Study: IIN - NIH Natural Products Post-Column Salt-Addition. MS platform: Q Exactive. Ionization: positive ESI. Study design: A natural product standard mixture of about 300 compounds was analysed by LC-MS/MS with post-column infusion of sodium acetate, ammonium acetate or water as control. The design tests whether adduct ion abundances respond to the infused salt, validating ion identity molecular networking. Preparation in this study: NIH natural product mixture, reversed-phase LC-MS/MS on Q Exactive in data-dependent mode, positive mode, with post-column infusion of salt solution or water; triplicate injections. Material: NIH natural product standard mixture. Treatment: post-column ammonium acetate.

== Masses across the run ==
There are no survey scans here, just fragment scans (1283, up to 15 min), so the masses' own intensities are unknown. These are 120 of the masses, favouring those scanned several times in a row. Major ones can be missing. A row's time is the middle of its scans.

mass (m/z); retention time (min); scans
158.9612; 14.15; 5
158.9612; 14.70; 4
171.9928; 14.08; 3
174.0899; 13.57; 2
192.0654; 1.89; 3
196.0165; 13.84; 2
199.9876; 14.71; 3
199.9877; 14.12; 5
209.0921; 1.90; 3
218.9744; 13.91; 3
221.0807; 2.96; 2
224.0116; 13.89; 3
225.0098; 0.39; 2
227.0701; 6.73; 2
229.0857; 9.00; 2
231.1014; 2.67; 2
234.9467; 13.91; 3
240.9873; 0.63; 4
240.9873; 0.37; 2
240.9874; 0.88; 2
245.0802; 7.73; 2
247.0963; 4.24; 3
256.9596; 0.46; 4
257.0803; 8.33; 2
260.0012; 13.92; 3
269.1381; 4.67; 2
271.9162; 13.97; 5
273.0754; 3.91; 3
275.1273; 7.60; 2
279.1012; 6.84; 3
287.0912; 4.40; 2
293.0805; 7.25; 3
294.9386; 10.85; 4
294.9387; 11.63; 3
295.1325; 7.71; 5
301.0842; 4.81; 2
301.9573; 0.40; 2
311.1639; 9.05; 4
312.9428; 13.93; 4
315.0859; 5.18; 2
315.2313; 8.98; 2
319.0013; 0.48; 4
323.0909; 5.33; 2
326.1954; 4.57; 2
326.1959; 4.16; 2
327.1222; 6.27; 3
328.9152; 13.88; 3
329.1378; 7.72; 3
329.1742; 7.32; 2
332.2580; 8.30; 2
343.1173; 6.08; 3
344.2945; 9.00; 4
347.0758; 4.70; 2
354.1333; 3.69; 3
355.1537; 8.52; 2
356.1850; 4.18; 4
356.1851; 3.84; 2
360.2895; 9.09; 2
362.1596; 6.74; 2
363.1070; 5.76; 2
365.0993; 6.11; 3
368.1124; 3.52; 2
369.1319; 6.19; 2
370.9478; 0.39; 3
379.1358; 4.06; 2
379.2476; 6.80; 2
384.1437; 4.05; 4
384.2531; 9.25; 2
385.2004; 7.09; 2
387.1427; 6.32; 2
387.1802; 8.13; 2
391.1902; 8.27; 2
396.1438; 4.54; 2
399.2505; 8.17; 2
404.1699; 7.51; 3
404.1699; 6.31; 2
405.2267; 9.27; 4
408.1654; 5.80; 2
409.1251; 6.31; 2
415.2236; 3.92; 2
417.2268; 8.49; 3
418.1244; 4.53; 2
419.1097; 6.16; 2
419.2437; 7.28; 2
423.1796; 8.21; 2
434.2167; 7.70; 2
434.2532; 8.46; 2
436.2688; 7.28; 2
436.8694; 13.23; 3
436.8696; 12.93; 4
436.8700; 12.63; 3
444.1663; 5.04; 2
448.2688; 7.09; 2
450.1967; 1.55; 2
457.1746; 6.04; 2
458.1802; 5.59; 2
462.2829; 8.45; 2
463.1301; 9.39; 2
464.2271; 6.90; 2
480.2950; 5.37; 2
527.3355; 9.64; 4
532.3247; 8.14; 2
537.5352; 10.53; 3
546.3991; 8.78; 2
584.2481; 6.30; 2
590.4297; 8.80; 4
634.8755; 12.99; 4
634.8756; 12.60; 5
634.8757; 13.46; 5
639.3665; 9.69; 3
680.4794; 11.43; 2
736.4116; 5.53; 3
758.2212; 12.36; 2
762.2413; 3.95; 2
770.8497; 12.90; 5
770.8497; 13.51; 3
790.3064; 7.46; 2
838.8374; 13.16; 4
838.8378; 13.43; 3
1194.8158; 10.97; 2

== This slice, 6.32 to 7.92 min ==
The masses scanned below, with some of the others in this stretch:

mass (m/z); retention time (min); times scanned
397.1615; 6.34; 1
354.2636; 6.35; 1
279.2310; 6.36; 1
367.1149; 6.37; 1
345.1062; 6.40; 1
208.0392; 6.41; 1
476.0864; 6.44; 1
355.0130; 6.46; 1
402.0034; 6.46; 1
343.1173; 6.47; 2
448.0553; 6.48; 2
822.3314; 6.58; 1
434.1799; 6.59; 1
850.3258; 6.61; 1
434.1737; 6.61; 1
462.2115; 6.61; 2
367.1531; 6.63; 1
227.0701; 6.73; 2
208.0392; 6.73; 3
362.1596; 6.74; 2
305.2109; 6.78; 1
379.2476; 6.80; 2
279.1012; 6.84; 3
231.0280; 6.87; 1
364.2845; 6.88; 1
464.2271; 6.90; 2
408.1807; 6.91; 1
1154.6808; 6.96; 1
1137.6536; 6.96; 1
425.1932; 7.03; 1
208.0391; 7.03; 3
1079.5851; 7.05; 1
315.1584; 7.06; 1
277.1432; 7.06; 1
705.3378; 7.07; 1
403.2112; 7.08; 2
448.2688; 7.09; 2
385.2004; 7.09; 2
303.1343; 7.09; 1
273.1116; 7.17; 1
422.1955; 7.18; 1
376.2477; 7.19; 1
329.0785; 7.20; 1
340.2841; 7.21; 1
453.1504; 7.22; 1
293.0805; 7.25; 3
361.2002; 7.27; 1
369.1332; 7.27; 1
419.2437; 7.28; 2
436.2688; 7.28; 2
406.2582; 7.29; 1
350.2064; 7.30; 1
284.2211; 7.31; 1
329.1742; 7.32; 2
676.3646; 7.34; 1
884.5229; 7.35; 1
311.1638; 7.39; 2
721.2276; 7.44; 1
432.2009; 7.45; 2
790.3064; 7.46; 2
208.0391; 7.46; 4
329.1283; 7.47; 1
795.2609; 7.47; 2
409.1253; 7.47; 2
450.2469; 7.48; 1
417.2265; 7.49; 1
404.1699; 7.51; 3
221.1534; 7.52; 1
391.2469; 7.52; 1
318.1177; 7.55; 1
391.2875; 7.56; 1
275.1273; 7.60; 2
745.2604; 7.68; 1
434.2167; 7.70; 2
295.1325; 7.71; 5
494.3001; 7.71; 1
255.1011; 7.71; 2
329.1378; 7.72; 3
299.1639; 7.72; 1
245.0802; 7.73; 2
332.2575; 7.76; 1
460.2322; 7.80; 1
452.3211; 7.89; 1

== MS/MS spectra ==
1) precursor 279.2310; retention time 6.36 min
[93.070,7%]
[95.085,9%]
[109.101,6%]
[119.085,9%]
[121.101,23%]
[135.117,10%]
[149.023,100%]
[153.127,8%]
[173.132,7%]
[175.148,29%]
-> The ion is C18H31O2+. Much of the strong signal is not assigned to this ion.

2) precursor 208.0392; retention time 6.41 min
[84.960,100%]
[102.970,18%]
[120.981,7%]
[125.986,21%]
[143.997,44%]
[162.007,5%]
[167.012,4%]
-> Likely calcium adduct ion: CaC7H10N3O2+. Confidence 0.80.

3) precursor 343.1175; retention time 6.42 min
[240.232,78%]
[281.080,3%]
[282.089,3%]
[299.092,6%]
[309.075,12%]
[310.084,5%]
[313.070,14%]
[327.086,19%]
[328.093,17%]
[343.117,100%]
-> The ion is C19H19O6+. A better scan would help confirm this.

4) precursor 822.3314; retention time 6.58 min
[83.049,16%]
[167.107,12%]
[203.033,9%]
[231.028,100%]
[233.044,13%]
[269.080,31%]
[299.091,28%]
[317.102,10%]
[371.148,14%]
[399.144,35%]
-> Small ions: 167.107 C10H15O2+, 83.049 C5H7O+. Formula: undetermined. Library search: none.

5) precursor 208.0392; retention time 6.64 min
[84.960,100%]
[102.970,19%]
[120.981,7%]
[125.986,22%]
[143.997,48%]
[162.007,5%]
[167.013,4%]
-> Likely calcium adduct ion: CaC7H10N3O2+. Confidence 0.80.

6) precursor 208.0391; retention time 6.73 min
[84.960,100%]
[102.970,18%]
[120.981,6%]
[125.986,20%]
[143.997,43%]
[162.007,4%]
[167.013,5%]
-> Reads as inorganic or metal-containing ion. Confidence 0.80.

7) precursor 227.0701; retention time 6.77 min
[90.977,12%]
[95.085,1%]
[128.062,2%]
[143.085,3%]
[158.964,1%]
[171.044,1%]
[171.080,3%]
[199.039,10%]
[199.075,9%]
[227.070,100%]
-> Ion C14H11O3+, likely [M+H]+ of C14H10O3; structure open. Confidence 0.76.
Annotated peaks:
  227.070 C14H11O3+ precursor
  199.075 C13H11O2+ (loss of CO)
  199.039 C12H7O3+ (loss of C2H4)
  171.080 C12H11O+ (loss of C2O2)
  171.044 C11H7O2+ (loss of C3H4O)
  143.085 C11H11+ (loss of C3O3)
  128.062 C10H8+•

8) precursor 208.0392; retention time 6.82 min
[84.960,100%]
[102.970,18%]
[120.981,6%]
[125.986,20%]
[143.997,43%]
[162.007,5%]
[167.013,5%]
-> Likely calcium adduct ion: CaC7H10N3O2+. Confidence 0.80.

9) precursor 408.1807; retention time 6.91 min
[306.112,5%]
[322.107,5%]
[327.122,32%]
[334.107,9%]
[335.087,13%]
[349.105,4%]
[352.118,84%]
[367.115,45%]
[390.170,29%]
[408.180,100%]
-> Precursor loses H2O to 390.170, C4H8 to 352.118. Formula: undetermined. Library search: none.

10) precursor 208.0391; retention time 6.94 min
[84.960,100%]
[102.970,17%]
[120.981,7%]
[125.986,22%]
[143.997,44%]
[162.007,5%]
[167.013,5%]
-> Likely calcium adduct ion: CaC7H10N3O2+. Confidence 0.80.

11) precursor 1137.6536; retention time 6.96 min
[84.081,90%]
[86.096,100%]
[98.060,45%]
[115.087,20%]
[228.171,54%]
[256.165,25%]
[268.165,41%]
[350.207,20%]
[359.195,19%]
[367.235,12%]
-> [M+H]+ of C57H88N10O14; a weak lead is CCC(C)C1NC(=O)C(CCC(N)=O)N(C)C(=O)C(C(C)C)N(C)C(=O)CNC(=O)C2CCCN2C(=O)C(Cc2ccccc2)NC(=O)C(C(C)CC)OC(=O)C(CCC(=O)O)N(C)C(=O)C(C(C)C)NC(=O)C2CCCCN2C1=O or something close to it. Confidence 0.63.
Annotated peaks:
  367.235 C19H27N8+
  268.165 C13H22N3O3+
  256.165 C12H22N3O3+
  228.171 C11H22N3O2+
  115.087 C5H11N2O+
  98.060 C5H8NO+
  86.096 C5H12N+
  84.081 C5H10N+

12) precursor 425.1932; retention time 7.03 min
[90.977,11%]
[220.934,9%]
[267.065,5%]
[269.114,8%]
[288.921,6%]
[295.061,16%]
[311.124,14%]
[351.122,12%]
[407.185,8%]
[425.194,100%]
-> Tentative composition C23H30NaO6+. A better scan would help confirm this.

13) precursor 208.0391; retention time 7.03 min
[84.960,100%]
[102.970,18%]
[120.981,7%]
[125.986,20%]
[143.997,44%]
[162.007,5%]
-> Likely calcium adduct ion: CaC7H10N3O2+. Confidence 0.80.

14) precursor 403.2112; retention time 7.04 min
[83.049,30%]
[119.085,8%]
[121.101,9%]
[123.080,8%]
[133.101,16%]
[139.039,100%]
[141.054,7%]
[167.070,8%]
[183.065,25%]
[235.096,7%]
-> Ion C23H31O6+, likely [M+H]+ of C23H30O6; structure open. Confidence 0.72. Likely class: Pyrans.
Structure candidates, most likely first:
  COc1cc(=O)oc(C2(C)OC2C(C)=CC(C)=CC2(C)OC(C)C3(C)OC23)c1C as [M+H]+, p=18%
  COc1cc(=O)oc(C(C)=CC(C)(O)C(O)C(C)=CC2(C)OC(C)C3(C)OC23)c1C as [M+H-H2O]+, p=5%
  COc1cc(=O)oc(C(C)(O)C(O)C(C)=CC(C)=CC2(C)OC(C)C3(C)OC23)c1C as [M+H-H2O]+, p=5%
  none of these, p=72%
Annotated peaks:
  235.096 C13H15O4+
  183.065 C9H11O4+
  167.070 C9H11O3+
  141.054 C7H9O3+
  139.039 C7H7O3+
  133.101 C10H13+
  123.080 C8H11O+
  121.101 C9H13+
  119.085 C9H11+
  83.049 C5H7O+

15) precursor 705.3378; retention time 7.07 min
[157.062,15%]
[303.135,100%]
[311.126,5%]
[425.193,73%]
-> Candidate ion formulas, none certain: C42H50NaO8+, score 0.15. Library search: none.

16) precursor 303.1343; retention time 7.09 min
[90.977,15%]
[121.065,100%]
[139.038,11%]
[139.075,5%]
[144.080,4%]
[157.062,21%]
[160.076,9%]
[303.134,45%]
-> Small ions: 139.038 C7H7O3+, 121.065 C8H9O+. Candidate ion formulas, none certain: C16H19N2O4+, score 0.15. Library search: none.

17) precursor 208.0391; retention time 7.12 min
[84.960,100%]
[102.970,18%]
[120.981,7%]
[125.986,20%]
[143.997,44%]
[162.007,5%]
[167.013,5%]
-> Likely calcium adduct ion: CaC7H10N3O2+. Confidence 0.80.

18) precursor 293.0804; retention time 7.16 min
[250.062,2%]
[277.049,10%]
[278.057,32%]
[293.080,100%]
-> [M+H]+ of C18H12O4; best candidate, uncertain: karanjin, COc1c(-c2ccccc2)oc2c(ccc3occc32)c1=O. Confidence 0.53.
Structure candidates for C18H12O4 [M+H]+, most likely first:
  karanjin, COc1c(-c2ccccc2)oc2c(ccc3occc32)c1=O, p=53%
  7-methoxy-8-phenylfuro[3,2-h]chromen-6-one, COc1c(-c2ccccc2)oc2c(ccc3ccoc32)c1=O, p=13%
  Ponganone XI, COc1c(-c2ccccc2)oc2cc3occc3cc2c1=O, p=9%
  CCc1c(C2=C=CC=C2)oc2c(cc(O)c3occc32)c1=O (in silico), p=4%
  none of these, p=21%
Annotated peaks:
  293.080 C18H13O4+ precursor
  278.057 C17H10O4+•
  277.049 C17H9O4+ (loss of CH4)

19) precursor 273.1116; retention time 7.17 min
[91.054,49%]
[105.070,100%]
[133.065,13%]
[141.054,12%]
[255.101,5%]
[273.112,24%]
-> Ion C16H17O4+, likely [M+H]+ of C16H16O4; structure open. Confidence 1.00. Likely class: Linear 1,3-diarylpropanoids.
Annotated peaks:
  273.112 C16H17O4+ precursor
  255.101 C16H15O3+ (loss of H2O)
  141.054 C7H9O3+
  133.065 C9H9O+
  105.070 C8H9+
  91.054 C7H7+

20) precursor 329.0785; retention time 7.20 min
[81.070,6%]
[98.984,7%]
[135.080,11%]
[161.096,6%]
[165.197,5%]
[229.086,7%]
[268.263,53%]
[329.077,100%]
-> Small ions: 135.080 C9H11O+, 81.070 C6H9+. Formula: undetermined. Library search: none.

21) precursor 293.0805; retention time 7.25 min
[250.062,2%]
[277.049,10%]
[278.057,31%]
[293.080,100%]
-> [M+H]+ of C18H12O4; best candidate, uncertain: karanjin, COc1c(-c2ccccc2)oc2c(ccc3occc32)c1=O. Confidence 0.53. Likely class: Flavonoids.
Structure candidates for C18H12O4 [M+H]+, most likely first:
  karanjin, COc1c(-c2ccccc2)oc2c(ccc3occc32)c1=O, p=53%
  7-methoxy-8-phenylfuro[3,2-h]chromen-6-one, COc1c(-c2ccccc2)oc2c(ccc3ccoc32)c1=O, p=13%
  Ponganone XI, COc1c(-c2ccccc2)oc2cc3occc3cc2c1=O, p=9%
  CCc1c(C2=C=CC=C2)oc2c(cc(O)c3occc32)c1=O (in silico), p=4%
  none of these, p=21%
Annotated peaks:
  293.080 C18H13O4+ precursor
  278.057 C17H10O4+•
  277.049 C17H9O4+ (loss of CH4)

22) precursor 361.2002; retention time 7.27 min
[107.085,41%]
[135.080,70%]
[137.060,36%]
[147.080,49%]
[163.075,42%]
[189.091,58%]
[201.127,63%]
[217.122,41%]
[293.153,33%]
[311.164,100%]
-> Ion C21H29O5+, likely [M+H]+ of C21H28O5; structure open. Confidence 0.83.
Structure candidates for C21H28O5 [M+H]+, most likely first:
  COC1(CC(C)=CCCC(C)=CC2CC(C)=CC(=O)O2)C=C(C)C(=O)O1 (in silico), p=8%
  COC1(CC=C(C)CCC=C(C)C2CC=C(C)C(=O)O2)OC(=O)C=C1C (in silico), p=3%
  COC1(C=C(C)CCCC(C)=CCCC2=CC(=O)OC2)C=C(C)C(=O)O1 (in silico), p=3%
  none of these, p=86%
Annotated peaks:
  311.164 C20H23O3+
  293.153 C20H21O2+
  217.122 C14H17O2+
  201.127 C14H17O+
  189.091 C12H13O2+
  163.075 C10H11O2+
  147.080 C10H11O+
  137.060 C8H9O2+
  135.080 C9H11O+
  107.085 C8H11+

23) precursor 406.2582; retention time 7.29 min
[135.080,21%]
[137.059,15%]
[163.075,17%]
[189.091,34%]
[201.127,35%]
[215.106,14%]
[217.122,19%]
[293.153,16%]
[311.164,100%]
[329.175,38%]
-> Ion C23H36NO5+, likely [M+NH4]+ of C23H32O5; structure open. Confidence 0.78.
Annotated peaks:
  329.175 C20H25O4+
  311.164 C20H23O3+
  293.153 C20H21O2+
  217.122 C14H17O2+
  215.106 C14H15O2+
  201.127 C14H17O+
  189.091 C12H13O2+
  163.075 C10H11O2+
  137.059 C8H9O2+
  135.080 C9H11O+

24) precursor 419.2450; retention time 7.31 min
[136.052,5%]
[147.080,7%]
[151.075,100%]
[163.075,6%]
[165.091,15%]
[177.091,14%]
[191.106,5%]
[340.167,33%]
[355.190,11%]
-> Small ions: 165.091 C10H13O2+, 151.075 C9H11O2+. Formula: undetermined. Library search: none.

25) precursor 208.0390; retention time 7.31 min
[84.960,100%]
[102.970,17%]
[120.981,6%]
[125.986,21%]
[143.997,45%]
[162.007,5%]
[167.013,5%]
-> Likely calcium adduct ion: CaC7H10N3O2+. Confidence 0.80.

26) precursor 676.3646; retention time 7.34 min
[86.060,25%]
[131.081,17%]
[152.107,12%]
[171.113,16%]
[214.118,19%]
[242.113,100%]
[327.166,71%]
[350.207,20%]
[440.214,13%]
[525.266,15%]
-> Small ions: 171.113 C8H15N2O2+, 152.107 C9H14NO+, 131.081 C5H11N2O2+, 86.060 C4H8NO+. Formula: undetermined. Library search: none.

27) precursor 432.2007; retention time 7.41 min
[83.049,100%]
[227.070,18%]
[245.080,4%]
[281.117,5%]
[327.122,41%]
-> [M+NH4]+ of C23H26O7; best candidate, uncertain: CC(C)=CC(=O)OC1C(OC(=O)C(C)C)c2c(ccc3ccc(=O)oc23)OC1(C)C. Confidence 0.56. Likely class: Coumarins and derivatives.
Structure candidates for C23H26O7 [M+NH4]+, most likely first:
  CC(C)=CC(=O)OC1C(OC(=O)C(C)C)c2c(ccc3ccc(=O)oc23)OC1(C)C, p=56%
  CC(C)=CC(=O)OC1c2c(ccc3ccc(=O)oc23)OC(C)(C)C1OC(=O)C(C)C, p=4%
  none of these, p=40%
Annotated peaks:
  327.122 C19H19O5+
  281.117 C18H17O3+
  245.080 C14H13O4+
  227.070 C14H11O3+
  83.049 C5H7O+

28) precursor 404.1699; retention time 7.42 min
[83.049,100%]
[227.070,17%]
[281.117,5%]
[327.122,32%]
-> Ion C21H26NO7+, likely [M+NH4]+ of C21H22O7; structure open. Confidence 0.99. Likely class: Coumarins and derivatives.
Annotated peaks:
  327.122 C19H19O5+ (loss of C2H7NO2)
  281.117 C18H17O3+
  227.070 C14H11O3+
  83.049 C5H7O+

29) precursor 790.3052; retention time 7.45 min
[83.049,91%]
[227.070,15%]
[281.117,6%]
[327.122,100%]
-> Appears at about the same time as scan 28, and the two masses fit one molecule, C21H22O7, as [M+NH4]+ there and [2M+NH4]+ here. [2M+NH4]+ of C21H22O7; probably CC=C(C)C(=O)OC1c2c(ccc3ccc(=O)oc23)OC(C)(C)C1OC(C)=O or a near isomer. Confidence 0.85. Likely class: Coumarins and derivatives. This ion alone may not settle the call.
Annotated peaks:
  327.122 C19H19O5+
  281.117 C18H17O3+
  227.070 C14H11O3+
  83.049 C5H7O+

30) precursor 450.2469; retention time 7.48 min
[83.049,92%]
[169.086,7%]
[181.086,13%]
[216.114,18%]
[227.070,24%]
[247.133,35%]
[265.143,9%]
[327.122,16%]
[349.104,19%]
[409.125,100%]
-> Small ions: 169.086 C9H13O3+, 83.049 C5H7O+. Formula: undetermined. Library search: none.

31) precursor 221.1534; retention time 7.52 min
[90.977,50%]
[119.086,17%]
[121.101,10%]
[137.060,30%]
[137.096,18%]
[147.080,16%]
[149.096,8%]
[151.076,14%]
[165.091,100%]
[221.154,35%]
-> [M+H]+ of C14H20O2; best candidate, uncertain: 2,6-Di-tert-butyl-1,4-benzoquinone, CC(C)(C)C1=CC(=O)C=C(C(C)(C)C)C1=O. Confidence 0.62.
Structure candidates for C14H20O2 [M+H]+, most likely first:
  2,6-Di-tert-butyl-1,4-benzoquinone, CC(C)(C)C1=CC(=O)C=C(C(C)(C)C)C1=O, p=62%
  CC(C)(C)C1=CC(=O)C(C(C)(C)C)=CC1=O, p=7%
  2,2,5,7,8-Pentamethyl-6-chromanol, Cc1c(C)c2c(c(C)c1O)CCC(C)(C)O2, p=6%
  2,6-di(butan-2-yl)cyclohexa-2,5-diene-1,4-dione, CCC(C)C1=CC(=O)C=C(C(C)CC)C1=O, p=4%
  none of these, p=21%
Annotated peaks:
  221.154 C14H21O2+ precursor
  165.091 C10H13O2+ (loss of C4H8)
  151.076 C9H11O2+ (loss of C5H10)
  149.096 C10H13O+ (loss of C4H8O)
  147.080 C10H11O+ (loss of C4H10O)
  137.096 C9H13O+ (loss of C5H8O)
  137.060 C8H9O2+ (loss of C6H12)
  121.101 C9H13+
  119.086 C9H11+

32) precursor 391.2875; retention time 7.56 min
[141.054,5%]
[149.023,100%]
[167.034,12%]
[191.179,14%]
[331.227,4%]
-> Candidate ion formulas, none certain: C21H43O4S+, score 0.59. Top candidate: [M+H]+ of C21H42O4S. Under C21H43O4S+: fragments: 191.179 C14H23+, 141.054 C7H9O3+. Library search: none.

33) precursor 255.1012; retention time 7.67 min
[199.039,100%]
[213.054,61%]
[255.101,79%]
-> Likely 3-(alpha,alpha-dimethylallyl)psoralen, C=CC(C)(C)c1cc2cc3ccoc3cc2oc1=O (C16H14O3, [M+H]+). Confidence 0.74. Likely class: Coumarins and derivatives.
Structure candidates for C16H14O3 [M+H]+, most likely first:
  3-(alpha,alpha-dimethylallyl)psoralen, C=CC(C)(C)c1cc2cc3ccoc3cc2oc1=O, p=74%
  none of these, p=26%
Annotated peaks:
  255.101 C16H15O3+ precursor
  213.054 C13H9O3+ (loss of C3H6)
  199.039 C12H7O3+ (loss of C4H8)

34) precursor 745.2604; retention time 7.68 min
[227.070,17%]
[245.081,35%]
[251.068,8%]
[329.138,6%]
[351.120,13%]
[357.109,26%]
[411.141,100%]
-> Candidate ion formulas, none certain: C42H42NaO11+, score 0.18. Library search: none.

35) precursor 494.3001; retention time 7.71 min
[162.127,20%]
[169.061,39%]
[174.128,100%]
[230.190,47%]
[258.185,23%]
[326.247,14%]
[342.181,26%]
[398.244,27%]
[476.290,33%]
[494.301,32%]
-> [M+H]+ of C29H39N3O4; a weak lead is C=CC(C)(C)C(=O)Nc1c(CC=C(C)C)cc(CC=C(C)C)cc1C(=O)CC1NC(=O)C(C)NC1=O or something close to it. Confidence 0.66.
Annotated peaks:
  494.301 C29H40N3O4+ precursor
  476.290 C29H38N3O3+ (loss of H2O)
  398.244 C23H32N3O3+ (loss of C6H8O)
  342.181 C19H24N3O3+
  326.247 C22H32NO+
  258.185 C17H24NO+
  230.190 C16H24N+
  174.128 C12H16N+
  169.061 C7H9N2O3+
  162.127 C11H16N+

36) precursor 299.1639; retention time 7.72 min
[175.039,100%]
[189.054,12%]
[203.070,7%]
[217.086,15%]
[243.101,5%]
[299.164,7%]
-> Ion C19H23O3+, likely [M+H]+ of C19H22O3; structure open. Confidence 0.92. Likely class: Prenol lipids.
Structure candidates for C19H22O3 [M+H]+, most likely first:
  ostruthin, CC(C)=CCCC(C)=CCc1cc2ccc(=O)oc2cc1O, p=27%
  8-geranylumbelliferone, CC(C)=CCCC(C)=CCc1c(O)ccc2ccc(=O)oc12, p=20%
  none of these, p=53%
Annotated peaks:
  299.164 C19H23O3+ precursor
  243.101 C15H15O3+ (loss of C4H8)
  217.086 C13H13O3+ (loss of C6H10)
  203.070 C12H11O3+ (loss of C7H12)
  189.054 C11H9O3+
  175.039 C10H7O3+

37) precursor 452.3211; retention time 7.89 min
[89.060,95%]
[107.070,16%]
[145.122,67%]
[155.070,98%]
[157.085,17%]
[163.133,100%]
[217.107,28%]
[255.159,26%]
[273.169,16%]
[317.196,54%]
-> Likely Bis[2-(2-butoxyethoxy)ethyl] hexandioate, CCCCOCCOCCOC(=O)CCCCC(=O)OCCOCCOCCCC (C22H42O8, [M+NH4]+). Confidence 0.70.
Structure candidates for C22H42O8 [M+NH4]+, most likely first:
  Bis[2-(2-butoxyethoxy)ethyl] hexandioate, CCCCOCCOCCOC(=O)CCCCC(=O)OCCOCCOCCCC, p=70%
  bis[2-(2-butoxyethoxy)ethyl] 2-propylpropanedioate, CCCCOCCOCCOC(=O)C(CCC)C(=O)OCCOCCOCCCC, p=3%
  none of these, p=27%
Annotated peaks:
  217.107 C10H17O5+
  163.133 C8H19O3+ (*OCCOCCOCCCC)
  157.085 C8H13O3+
  155.070 C8H11O3+
  145.122 C8H17O2+ (*CCOCCOCCCC)
  107.070 C4H11O3+
  89.060 C4H9O2+

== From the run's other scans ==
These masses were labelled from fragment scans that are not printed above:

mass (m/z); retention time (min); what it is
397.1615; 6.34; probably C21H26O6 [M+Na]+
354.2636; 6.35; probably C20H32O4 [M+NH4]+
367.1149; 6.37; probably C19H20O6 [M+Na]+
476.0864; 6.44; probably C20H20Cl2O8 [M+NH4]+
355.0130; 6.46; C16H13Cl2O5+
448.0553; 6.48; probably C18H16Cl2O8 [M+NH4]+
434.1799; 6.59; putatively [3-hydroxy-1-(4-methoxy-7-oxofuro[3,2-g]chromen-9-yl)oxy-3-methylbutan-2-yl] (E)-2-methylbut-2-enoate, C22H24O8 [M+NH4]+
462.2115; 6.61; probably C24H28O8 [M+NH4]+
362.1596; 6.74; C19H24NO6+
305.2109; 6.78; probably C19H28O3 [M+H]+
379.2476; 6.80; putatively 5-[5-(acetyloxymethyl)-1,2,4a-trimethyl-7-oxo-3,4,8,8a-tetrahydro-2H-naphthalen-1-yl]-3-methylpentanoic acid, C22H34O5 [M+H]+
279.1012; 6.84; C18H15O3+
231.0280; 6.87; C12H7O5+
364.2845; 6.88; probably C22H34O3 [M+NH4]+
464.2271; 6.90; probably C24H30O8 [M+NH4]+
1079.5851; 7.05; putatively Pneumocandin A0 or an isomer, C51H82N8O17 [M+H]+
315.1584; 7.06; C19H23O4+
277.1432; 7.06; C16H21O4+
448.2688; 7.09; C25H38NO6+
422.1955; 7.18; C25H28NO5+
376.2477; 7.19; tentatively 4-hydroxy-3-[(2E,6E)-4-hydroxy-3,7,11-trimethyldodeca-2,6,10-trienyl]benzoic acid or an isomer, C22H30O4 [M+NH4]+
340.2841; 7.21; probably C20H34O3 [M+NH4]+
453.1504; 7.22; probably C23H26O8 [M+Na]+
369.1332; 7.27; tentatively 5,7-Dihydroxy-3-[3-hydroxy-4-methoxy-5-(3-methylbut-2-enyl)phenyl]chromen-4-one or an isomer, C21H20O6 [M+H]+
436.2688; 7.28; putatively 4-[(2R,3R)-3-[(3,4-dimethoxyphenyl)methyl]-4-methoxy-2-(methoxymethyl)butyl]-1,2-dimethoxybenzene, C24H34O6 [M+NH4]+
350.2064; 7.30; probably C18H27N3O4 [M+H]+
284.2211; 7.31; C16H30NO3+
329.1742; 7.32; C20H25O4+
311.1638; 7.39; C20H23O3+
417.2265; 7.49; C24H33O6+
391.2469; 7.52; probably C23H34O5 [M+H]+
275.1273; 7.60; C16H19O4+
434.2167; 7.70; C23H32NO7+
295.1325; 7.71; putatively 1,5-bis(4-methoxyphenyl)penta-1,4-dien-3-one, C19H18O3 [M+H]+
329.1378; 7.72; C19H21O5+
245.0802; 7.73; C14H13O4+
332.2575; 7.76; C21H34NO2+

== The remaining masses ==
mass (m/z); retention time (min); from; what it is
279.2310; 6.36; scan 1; probably C18H31O2+ (the spectrum may be mixed)
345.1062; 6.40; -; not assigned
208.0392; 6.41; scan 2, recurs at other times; probably a calcium adduct ion (perhaps background, or a peak's tail)
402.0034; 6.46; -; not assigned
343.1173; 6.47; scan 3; probably C19H19O6+
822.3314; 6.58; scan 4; not assigned
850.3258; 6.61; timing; probably [2M+NH4]+ of the molecule that gives 434.1799 (C22H24O8)
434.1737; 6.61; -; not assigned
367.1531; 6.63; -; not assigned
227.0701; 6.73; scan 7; probably C14H10O3 [M+H]+
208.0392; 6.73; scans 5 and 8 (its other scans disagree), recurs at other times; probably a calcium adduct ion (perhaps background, or a peak's tail)
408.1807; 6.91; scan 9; not assigned
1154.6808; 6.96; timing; probably [M+NH4]+ of the molecule that gives 1137.6536 (C57H88N10O14)
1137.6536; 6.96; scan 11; tentatively CCC(C)C1NC(=O)C(CCC(N)=O)N(C)C(=O)C(C(C)C)N(C)C(=O)CNC(=O)C2CCCN2C(=O)C(Cc2ccccc2)NC(=O)C(C(C)CC)OC(=O)C(CCC(=O)O)N(C)C(=O)C(C(C)C)NC(=O)C2CCCCN2C1=O or an isomer, C57H88N10O14 [M+H]+
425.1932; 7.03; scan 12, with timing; probably [M+Na]+ of the molecule that gives 403.2112 (C23H30O6)
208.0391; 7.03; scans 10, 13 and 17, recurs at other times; probably a calcium adduct ion (perhaps background, or a peak's tail)
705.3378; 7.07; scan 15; not assigned
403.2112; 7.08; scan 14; probably C23H30O6 [M+H]+
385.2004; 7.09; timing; probably [M+H-H2O]+ of the molecule that gives 403.2112 (C23H30O6)
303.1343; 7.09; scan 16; not assigned
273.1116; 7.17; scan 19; probably C16H16O4 [M+H]+
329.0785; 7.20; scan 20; not assigned
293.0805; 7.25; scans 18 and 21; tentatively karanjin, C18H12O4 [M+H]+
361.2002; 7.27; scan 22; probably C21H28O5 [M+H]+
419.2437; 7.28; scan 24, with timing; probably [M+H]+ of the molecule that gives 436.2688 (C24H34O6)
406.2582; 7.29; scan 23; probably C23H32O5 [M+NH4]+
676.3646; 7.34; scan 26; not assigned
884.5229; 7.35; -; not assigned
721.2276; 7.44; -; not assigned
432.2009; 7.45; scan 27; tentatively CC(C)=CC(=O)OC1C(OC(=O)C(C)C)c2c(ccc3ccc(=O)oc23)OC1(C)C, C23H26O7 [M+NH4]+
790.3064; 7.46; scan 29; likely CC=C(C)C(=O)OC1c2c(ccc3ccc(=O)oc23)OC(C)(C)C1OC(C)=O or an isomer, C21H22O7 [2M+NH4]+
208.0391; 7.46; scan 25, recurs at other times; probably a calcium adduct ion (perhaps background, or a peak's tail)
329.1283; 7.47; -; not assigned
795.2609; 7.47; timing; probably [2M+Na]+ of the molecule that gives 790.3064 (C21H22O7)
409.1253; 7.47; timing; probably [M+Na]+ of the molecule that gives 790.3064 (C21H22O7)
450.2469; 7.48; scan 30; not assigned
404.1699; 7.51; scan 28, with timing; probably [M+NH4]+ of the molecule that gives 790.3064 (C21H22O7)
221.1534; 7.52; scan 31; tentatively 2,6-Di-tert-butyl-1,4-benzoquinone, C14H20O2 [M+H]+, usually a lab contaminant
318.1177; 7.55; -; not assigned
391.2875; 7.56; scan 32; not assigned
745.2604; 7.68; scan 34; not assigned
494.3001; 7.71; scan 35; tentatively C=CC(C)(C)C(=O)Nc1c(CC=C(C)C)cc(CC=C(C)C)cc1C(=O)CC1NC(=O)C(C)NC1=O or an isomer, C29H39N3O4 [M+H]+
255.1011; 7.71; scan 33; likely 3-(alpha,alpha-dimethylallyl)psoralen, C16H14O3 [M+H]+
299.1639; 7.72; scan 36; probably C19H22O3 [M+H]+
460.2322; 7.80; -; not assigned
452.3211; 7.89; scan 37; likely Bis[2-(2-butoxyethoxy)ethyl] hexandioate, C22H42O8 [M+NH4]+, usually a lab contaminant

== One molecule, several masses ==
- At 6.59 min, 2 masses probably come from one molecule, putatively [3-hydroxy-1-(4-methoxy-7-oxofuro[3,2-g]chromen-9-yl)oxy-3-methylbutan-2-yl] (E)-2-methylbut-2-enoate (C22H24O8): 434.1799 [M+NH4]+ and 850.3258 [2M+NH4]+.
- At 6.96 min, 2 masses probably come from one molecule, tentatively CCC(C)C1NC(=O)C(CCC(N)=O)N(C)C(=O)C(C(C)C)N(C)C(=O)CNC(=O)C2CCCN2C(=O)C(Cc2ccccc2)NC(=O)C(C(C)CC)OC(=O)C(CCC(=O)O)N(C)C(=O)C(C(C)C)NC(=O)C2CCCCN2C1=O or an isomer (C57H88N10O14): 1137.6536 [M+H]+ and 1154.6808 [M+NH4]+.
- At 7.08 min, 3 masses probably come from one molecule, C23H30O6: 403.2112 [M+H]+, 425.1932 [M+Na]+ and 385.2004 [M+H-H2O]+.
- At 7.28 min, 2 masses probably come from one molecule, putatively 4-[(2R,3R)-3-[(3,4-dimethoxyphenyl)methyl]-4-methoxy-2-(methoxymethyl)butyl]-1,2-dimethoxybenzene (C24H34O6): 436.2688 [M+NH4]+ and 419.2437 [M+H]+.
- At 7.46 min, 4 masses probably come from one molecule, likely CC=C(C)C(=O)OC1c2c(ccc3ccc(=O)oc23)OC(C)(C)C1OC(C)=O or an isomer (C21H22O7): 790.3064 [2M+NH4]+, 409.1253 [M+Na]+, 404.1699 [M+NH4]+ and 795.2609 [2M+Na]+.